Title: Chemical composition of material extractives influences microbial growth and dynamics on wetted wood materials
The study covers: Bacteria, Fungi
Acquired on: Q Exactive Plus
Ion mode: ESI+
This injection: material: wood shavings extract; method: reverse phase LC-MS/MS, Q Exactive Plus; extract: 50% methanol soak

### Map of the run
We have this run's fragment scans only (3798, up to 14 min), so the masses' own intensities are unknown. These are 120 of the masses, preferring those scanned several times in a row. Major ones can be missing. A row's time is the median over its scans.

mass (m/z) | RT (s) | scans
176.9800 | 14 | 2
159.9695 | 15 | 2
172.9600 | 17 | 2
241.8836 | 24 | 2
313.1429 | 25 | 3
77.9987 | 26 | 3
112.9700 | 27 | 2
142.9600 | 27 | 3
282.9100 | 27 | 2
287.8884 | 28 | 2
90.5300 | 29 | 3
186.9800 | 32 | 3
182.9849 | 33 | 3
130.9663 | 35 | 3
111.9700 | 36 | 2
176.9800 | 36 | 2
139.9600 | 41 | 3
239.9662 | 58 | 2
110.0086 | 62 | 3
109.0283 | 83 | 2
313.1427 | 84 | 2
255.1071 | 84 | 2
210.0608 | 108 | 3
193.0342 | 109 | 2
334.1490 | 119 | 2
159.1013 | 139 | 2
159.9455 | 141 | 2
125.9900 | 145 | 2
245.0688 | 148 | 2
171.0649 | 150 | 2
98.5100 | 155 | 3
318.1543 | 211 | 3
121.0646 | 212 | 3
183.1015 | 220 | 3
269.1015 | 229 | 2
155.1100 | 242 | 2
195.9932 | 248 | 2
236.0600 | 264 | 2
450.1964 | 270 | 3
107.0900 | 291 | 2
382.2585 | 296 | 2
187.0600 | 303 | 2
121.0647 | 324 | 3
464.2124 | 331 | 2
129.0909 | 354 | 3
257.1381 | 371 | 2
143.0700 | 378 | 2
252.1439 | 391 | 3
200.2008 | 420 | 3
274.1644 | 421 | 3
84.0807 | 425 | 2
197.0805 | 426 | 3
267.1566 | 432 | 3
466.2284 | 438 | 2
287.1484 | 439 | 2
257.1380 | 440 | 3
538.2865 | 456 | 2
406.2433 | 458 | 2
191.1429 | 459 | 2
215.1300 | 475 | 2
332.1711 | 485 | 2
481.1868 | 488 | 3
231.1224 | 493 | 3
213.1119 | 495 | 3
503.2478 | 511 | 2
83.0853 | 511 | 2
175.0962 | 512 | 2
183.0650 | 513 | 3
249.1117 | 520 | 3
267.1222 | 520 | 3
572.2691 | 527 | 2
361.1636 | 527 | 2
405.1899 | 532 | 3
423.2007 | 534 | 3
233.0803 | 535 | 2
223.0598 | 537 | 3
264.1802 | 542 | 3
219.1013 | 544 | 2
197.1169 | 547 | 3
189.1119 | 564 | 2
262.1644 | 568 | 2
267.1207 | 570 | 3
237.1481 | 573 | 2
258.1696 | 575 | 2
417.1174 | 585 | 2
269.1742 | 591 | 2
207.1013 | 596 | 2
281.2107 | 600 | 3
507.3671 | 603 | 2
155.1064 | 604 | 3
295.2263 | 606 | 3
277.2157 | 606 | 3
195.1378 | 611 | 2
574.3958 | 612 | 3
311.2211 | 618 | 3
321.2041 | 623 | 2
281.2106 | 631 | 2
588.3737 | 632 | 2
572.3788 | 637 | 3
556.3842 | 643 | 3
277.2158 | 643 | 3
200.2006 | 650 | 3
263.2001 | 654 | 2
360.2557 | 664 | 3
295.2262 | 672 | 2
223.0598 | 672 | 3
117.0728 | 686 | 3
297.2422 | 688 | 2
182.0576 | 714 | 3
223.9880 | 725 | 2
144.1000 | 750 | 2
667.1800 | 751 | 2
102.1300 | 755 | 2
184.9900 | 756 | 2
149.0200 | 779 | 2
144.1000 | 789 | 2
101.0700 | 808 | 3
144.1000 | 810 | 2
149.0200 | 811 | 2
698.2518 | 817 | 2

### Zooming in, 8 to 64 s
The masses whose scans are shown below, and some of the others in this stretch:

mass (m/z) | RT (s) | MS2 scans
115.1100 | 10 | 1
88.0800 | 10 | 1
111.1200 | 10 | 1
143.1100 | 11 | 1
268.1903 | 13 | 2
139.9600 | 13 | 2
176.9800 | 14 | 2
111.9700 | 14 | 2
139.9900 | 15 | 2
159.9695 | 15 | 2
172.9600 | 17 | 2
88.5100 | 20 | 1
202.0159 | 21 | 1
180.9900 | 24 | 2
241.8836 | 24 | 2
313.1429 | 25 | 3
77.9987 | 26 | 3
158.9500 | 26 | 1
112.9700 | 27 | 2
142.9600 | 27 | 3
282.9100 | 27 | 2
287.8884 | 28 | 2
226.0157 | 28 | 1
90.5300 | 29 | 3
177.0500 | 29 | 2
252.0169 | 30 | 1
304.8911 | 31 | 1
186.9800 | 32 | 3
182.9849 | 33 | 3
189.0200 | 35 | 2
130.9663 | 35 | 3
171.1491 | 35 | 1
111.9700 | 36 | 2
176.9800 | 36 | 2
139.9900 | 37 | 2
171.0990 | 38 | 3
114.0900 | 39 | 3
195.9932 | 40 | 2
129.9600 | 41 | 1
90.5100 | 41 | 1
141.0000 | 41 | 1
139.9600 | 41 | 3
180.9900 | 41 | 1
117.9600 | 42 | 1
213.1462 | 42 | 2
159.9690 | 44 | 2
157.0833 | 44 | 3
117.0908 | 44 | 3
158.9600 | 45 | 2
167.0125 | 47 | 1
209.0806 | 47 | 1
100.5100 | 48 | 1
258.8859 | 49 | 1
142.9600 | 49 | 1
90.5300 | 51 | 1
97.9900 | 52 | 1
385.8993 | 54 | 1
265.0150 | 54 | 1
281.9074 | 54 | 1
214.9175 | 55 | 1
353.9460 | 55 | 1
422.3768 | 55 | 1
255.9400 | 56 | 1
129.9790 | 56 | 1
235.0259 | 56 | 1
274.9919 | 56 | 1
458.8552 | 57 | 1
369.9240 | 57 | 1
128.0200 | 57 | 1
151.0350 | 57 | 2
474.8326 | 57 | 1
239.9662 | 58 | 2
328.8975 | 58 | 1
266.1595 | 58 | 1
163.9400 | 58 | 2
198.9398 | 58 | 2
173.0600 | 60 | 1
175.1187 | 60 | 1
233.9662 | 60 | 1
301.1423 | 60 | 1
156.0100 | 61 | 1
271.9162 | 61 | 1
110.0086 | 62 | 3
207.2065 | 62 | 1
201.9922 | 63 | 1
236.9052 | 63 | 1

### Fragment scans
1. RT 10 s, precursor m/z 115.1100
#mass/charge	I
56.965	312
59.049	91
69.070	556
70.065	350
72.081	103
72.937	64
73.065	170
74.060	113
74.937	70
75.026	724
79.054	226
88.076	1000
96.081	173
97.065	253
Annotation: Fragments with one fitting formula: 73.065 C4H9O+, 72.081 C4H10N+, 70.065 C4H8N+, 69.070 C5H9+, 59.049 C3H7O+. Often a marker: 70.065 (proline immonium); isomers are possible.

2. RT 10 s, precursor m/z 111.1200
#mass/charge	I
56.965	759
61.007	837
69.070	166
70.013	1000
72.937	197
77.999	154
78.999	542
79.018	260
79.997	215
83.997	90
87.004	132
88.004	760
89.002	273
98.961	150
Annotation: Not annotated.

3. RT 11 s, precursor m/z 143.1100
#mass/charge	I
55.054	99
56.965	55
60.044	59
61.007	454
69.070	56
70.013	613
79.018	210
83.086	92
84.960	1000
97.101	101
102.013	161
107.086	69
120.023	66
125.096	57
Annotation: Unassigned.

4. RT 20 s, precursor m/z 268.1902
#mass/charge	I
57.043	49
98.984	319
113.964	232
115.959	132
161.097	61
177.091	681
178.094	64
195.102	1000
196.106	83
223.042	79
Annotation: The ion is C15H26NO3+. Much of the strong signal is not assigned to this ion.

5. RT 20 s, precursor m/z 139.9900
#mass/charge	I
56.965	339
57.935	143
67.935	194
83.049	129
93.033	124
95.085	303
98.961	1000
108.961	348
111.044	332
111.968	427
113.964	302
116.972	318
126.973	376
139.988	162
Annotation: Likely inorganic or metal-containing ion. Confidence 0.80.

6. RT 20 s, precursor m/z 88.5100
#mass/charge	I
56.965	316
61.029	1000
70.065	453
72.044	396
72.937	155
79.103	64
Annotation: Unknown.

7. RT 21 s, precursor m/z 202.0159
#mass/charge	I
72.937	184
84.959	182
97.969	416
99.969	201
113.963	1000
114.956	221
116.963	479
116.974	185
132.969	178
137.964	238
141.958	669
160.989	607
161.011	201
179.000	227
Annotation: Likely inorganic or metal-containing ion. Confidence 0.80.

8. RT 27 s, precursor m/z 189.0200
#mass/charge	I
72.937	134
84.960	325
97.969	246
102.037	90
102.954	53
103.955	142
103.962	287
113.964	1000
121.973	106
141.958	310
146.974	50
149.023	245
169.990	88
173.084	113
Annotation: Likely inorganic or metal-containing ion. Confidence 0.80.

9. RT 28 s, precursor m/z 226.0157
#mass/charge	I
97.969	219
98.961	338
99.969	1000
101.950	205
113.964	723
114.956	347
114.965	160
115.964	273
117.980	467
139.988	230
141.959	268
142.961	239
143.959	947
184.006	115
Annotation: Likely inorganic or metal-containing ion. Confidence 0.80.

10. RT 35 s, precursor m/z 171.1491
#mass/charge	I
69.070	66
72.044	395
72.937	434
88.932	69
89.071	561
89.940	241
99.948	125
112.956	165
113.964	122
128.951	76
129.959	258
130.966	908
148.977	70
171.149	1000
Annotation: The ion is C9H19N2O+. Much of the strong signal is not assigned to this ion.

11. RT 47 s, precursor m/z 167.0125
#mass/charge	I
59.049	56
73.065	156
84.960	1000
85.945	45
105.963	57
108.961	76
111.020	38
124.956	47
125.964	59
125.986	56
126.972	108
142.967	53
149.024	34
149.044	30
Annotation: Fragments with one fitting formula: 59.049 C3H7O+.

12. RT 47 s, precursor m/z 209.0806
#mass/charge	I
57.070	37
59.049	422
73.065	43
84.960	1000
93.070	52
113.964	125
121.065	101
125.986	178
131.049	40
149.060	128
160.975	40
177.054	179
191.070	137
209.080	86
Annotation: The ion is C11H13O4+. Much of the strong signal is not assigned to this ion.

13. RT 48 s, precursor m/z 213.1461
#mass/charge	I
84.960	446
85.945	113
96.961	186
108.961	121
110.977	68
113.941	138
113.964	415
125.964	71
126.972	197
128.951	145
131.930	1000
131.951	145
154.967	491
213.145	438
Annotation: Best ion formula, uncertain: C10H22NaO3+. Another ion of the same compound would help confirm this. Much of the strong signal is not assigned to this ion.

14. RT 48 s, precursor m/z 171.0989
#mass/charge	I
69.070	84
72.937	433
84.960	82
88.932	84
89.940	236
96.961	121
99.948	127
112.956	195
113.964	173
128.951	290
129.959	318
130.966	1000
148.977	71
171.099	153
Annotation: No confident match or formula.

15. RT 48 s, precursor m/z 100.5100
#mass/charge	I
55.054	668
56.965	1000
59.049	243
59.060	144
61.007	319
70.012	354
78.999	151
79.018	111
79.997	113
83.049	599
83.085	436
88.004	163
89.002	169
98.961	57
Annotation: Not annotated.

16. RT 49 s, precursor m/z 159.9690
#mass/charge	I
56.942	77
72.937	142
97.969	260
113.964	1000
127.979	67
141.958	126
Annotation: Likely inorganic or metal-containing ion. Confidence 0.80.

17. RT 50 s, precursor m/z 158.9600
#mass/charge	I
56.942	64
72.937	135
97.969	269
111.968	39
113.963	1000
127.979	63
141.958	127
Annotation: Likely inorganic or metal-containing ion. Confidence 0.80.

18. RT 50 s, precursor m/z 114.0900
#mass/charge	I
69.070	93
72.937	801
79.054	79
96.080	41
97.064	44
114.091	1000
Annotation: Precursor loses CH3NO to 69.070. Fragments with one fitting formula: 96.080 C6H10N+, 69.070 C5H9+.

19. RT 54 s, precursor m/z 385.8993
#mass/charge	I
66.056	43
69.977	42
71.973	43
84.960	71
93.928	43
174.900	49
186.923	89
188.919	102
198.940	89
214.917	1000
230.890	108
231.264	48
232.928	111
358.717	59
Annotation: Likely inorganic or metal-containing ion. Confidence 0.80.

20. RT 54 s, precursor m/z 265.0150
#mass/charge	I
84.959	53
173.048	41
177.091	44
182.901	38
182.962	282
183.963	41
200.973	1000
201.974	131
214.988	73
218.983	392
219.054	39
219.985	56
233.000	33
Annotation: Likely inorganic or metal-containing ion. Confidence 0.80.

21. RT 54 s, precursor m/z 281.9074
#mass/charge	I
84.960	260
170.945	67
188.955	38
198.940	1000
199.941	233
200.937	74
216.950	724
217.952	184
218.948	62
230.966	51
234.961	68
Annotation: Likely inorganic or metal-containing ion. Confidence 0.80.

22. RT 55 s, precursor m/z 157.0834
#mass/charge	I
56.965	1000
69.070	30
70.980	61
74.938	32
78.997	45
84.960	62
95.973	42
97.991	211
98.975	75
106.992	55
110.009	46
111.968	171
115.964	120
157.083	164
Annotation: Best ion formula, uncertain: C6H14NaO3+. This spectrum alone may not be enough to confirm it. Much of the strong signal is not assigned to this ion.

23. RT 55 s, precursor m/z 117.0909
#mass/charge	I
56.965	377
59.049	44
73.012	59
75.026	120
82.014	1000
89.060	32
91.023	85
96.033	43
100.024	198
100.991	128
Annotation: Best ion formula, uncertain: C6H13O2+. This scan alone may not settle the call. Much of the strong signal is not assigned to this ion.

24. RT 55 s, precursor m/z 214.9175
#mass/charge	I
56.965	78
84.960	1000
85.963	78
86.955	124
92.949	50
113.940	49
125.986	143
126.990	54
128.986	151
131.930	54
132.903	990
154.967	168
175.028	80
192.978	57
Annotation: Likely inorganic or metal-containing ion. Confidence 0.80.

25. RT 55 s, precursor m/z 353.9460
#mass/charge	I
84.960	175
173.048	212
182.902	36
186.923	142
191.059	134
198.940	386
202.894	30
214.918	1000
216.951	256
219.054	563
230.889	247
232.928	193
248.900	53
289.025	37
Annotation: Likely inorganic or metal-containing ion. Confidence 0.80.

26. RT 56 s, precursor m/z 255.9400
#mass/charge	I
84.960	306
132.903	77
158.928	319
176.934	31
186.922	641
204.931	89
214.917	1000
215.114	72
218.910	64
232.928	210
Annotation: Likely inorganic or metal-containing ion. Confidence 0.80.

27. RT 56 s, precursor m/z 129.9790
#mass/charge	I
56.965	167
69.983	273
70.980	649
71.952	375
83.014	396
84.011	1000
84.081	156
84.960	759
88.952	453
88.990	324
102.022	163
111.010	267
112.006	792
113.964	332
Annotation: Unassigned.

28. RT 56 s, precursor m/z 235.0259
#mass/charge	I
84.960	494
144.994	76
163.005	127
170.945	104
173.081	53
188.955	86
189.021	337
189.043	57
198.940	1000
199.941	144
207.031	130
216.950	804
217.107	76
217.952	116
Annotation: Probably not a sample metabolite as such: iron adduct ion, FeC7H15O5+. This scan alone may not settle the call. Confidence 0.88.

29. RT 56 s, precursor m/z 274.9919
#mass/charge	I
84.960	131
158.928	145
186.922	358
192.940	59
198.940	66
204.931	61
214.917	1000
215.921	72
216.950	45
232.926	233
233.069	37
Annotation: Likely inorganic or metal-containing ion. Confidence 0.80.

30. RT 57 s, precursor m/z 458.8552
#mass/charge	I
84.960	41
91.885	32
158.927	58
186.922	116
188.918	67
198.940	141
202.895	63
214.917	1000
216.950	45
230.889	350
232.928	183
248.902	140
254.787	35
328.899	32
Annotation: Likely inorganic or metal-containing ion. Confidence 0.80.

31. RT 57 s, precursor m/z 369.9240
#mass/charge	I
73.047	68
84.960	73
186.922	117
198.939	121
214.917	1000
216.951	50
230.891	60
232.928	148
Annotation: Likely inorganic or metal-containing ion. Confidence 0.80.

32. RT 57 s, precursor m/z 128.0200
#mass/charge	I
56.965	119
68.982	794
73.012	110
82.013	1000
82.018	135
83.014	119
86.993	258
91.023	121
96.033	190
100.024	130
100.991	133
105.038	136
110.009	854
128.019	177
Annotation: Probably not a sample metabolite as such: magnesium adduct ion, MgC3H6NO3+. Confidence 0.56.

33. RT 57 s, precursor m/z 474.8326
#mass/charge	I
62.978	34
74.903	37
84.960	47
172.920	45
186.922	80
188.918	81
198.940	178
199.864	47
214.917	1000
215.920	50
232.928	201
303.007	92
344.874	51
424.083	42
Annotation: Likely inorganic or metal-containing ion. Confidence 0.80.

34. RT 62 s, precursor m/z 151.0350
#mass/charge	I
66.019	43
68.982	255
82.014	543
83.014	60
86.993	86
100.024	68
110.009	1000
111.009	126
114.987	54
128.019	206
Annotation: Tentative formulas, best first: C3H7N2O5+ 0.21.

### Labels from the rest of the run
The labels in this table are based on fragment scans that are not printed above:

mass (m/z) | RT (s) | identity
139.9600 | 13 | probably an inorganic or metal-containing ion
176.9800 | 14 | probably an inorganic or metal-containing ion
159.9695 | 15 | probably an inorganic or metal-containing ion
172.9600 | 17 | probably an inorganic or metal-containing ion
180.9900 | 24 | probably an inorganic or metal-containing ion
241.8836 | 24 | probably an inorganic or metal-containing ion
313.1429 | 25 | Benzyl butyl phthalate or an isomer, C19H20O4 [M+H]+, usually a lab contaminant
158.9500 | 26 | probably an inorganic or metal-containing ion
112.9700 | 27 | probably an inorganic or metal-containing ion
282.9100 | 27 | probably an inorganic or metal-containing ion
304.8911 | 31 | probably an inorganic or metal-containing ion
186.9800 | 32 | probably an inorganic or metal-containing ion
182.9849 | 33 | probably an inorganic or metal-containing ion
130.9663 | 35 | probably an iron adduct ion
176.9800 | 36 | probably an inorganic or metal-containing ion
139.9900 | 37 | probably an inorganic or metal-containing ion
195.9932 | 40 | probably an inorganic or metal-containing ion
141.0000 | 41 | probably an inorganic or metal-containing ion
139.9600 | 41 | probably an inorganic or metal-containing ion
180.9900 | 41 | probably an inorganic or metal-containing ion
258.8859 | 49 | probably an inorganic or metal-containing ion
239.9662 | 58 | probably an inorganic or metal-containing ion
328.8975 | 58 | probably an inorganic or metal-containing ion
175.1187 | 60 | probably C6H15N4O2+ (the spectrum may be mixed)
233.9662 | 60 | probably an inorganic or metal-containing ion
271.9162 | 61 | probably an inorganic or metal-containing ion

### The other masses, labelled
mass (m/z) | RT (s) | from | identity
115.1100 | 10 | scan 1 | unknown
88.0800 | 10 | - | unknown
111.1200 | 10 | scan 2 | unknown
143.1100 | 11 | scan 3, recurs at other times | unknown (perhaps background, or a peak's tail)
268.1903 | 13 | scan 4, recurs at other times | probably C15H26NO3+ (the spectrum may be mixed) (perhaps background, or a peak's tail)
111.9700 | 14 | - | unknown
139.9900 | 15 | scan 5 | probably an inorganic or metal-containing ion
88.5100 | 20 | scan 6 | unknown
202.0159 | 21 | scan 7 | probably an inorganic or metal-containing ion
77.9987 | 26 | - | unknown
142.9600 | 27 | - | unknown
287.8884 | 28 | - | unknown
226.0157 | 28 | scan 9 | probably an inorganic or metal-containing ion
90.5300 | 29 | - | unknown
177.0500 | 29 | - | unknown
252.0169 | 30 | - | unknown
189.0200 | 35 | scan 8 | probably an inorganic or metal-containing ion
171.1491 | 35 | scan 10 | probably C9H19N2O+ (the spectrum may be mixed)
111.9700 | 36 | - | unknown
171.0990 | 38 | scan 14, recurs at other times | unknown (perhaps background, or a peak's tail)
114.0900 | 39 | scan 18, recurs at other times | unknown (perhaps background, or a peak's tail)
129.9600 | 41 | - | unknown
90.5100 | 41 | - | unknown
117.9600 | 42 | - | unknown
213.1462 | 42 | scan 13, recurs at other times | tentatively C10H22NaO3+ (the spectrum may be mixed) (perhaps background, or a peak's tail)
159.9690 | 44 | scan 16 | probably an inorganic or metal-containing ion
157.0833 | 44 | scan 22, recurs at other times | tentatively C6H14NaO3+ (the spectrum may be mixed) (perhaps background, or a peak's tail)
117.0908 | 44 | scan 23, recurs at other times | tentatively C6H13O2+ (the spectrum may be mixed) (perhaps background, or a peak's tail)
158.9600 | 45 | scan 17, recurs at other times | probably an inorganic or metal-containing ion (perhaps background, or a peak's tail)
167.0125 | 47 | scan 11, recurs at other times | unknown (perhaps background, or a peak's tail)
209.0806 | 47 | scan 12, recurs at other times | probably C11H13O4+ (the spectrum may be mixed) (perhaps background, or a peak's tail)
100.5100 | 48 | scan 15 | unknown
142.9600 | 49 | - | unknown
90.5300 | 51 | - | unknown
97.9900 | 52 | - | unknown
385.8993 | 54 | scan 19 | probably an inorganic or metal-containing ion
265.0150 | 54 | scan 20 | probably an inorganic or metal-containing ion
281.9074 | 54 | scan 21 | probably an inorganic or metal-containing ion
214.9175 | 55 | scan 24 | probably an inorganic or metal-containing ion
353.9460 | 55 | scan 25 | probably an inorganic or metal-containing ion
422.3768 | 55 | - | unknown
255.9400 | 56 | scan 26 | probably an inorganic or metal-containing ion
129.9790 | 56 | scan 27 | unknown
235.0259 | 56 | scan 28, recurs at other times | probably an iron adduct ion (perhaps background, or a peak's tail)
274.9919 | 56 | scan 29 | probably an inorganic or metal-containing ion
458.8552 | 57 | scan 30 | probably an inorganic or metal-containing ion
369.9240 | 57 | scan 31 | probably an inorganic or metal-containing ion
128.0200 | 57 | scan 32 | probably a magnesium adduct ion
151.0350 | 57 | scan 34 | unknown
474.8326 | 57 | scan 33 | probably an inorganic or metal-containing ion
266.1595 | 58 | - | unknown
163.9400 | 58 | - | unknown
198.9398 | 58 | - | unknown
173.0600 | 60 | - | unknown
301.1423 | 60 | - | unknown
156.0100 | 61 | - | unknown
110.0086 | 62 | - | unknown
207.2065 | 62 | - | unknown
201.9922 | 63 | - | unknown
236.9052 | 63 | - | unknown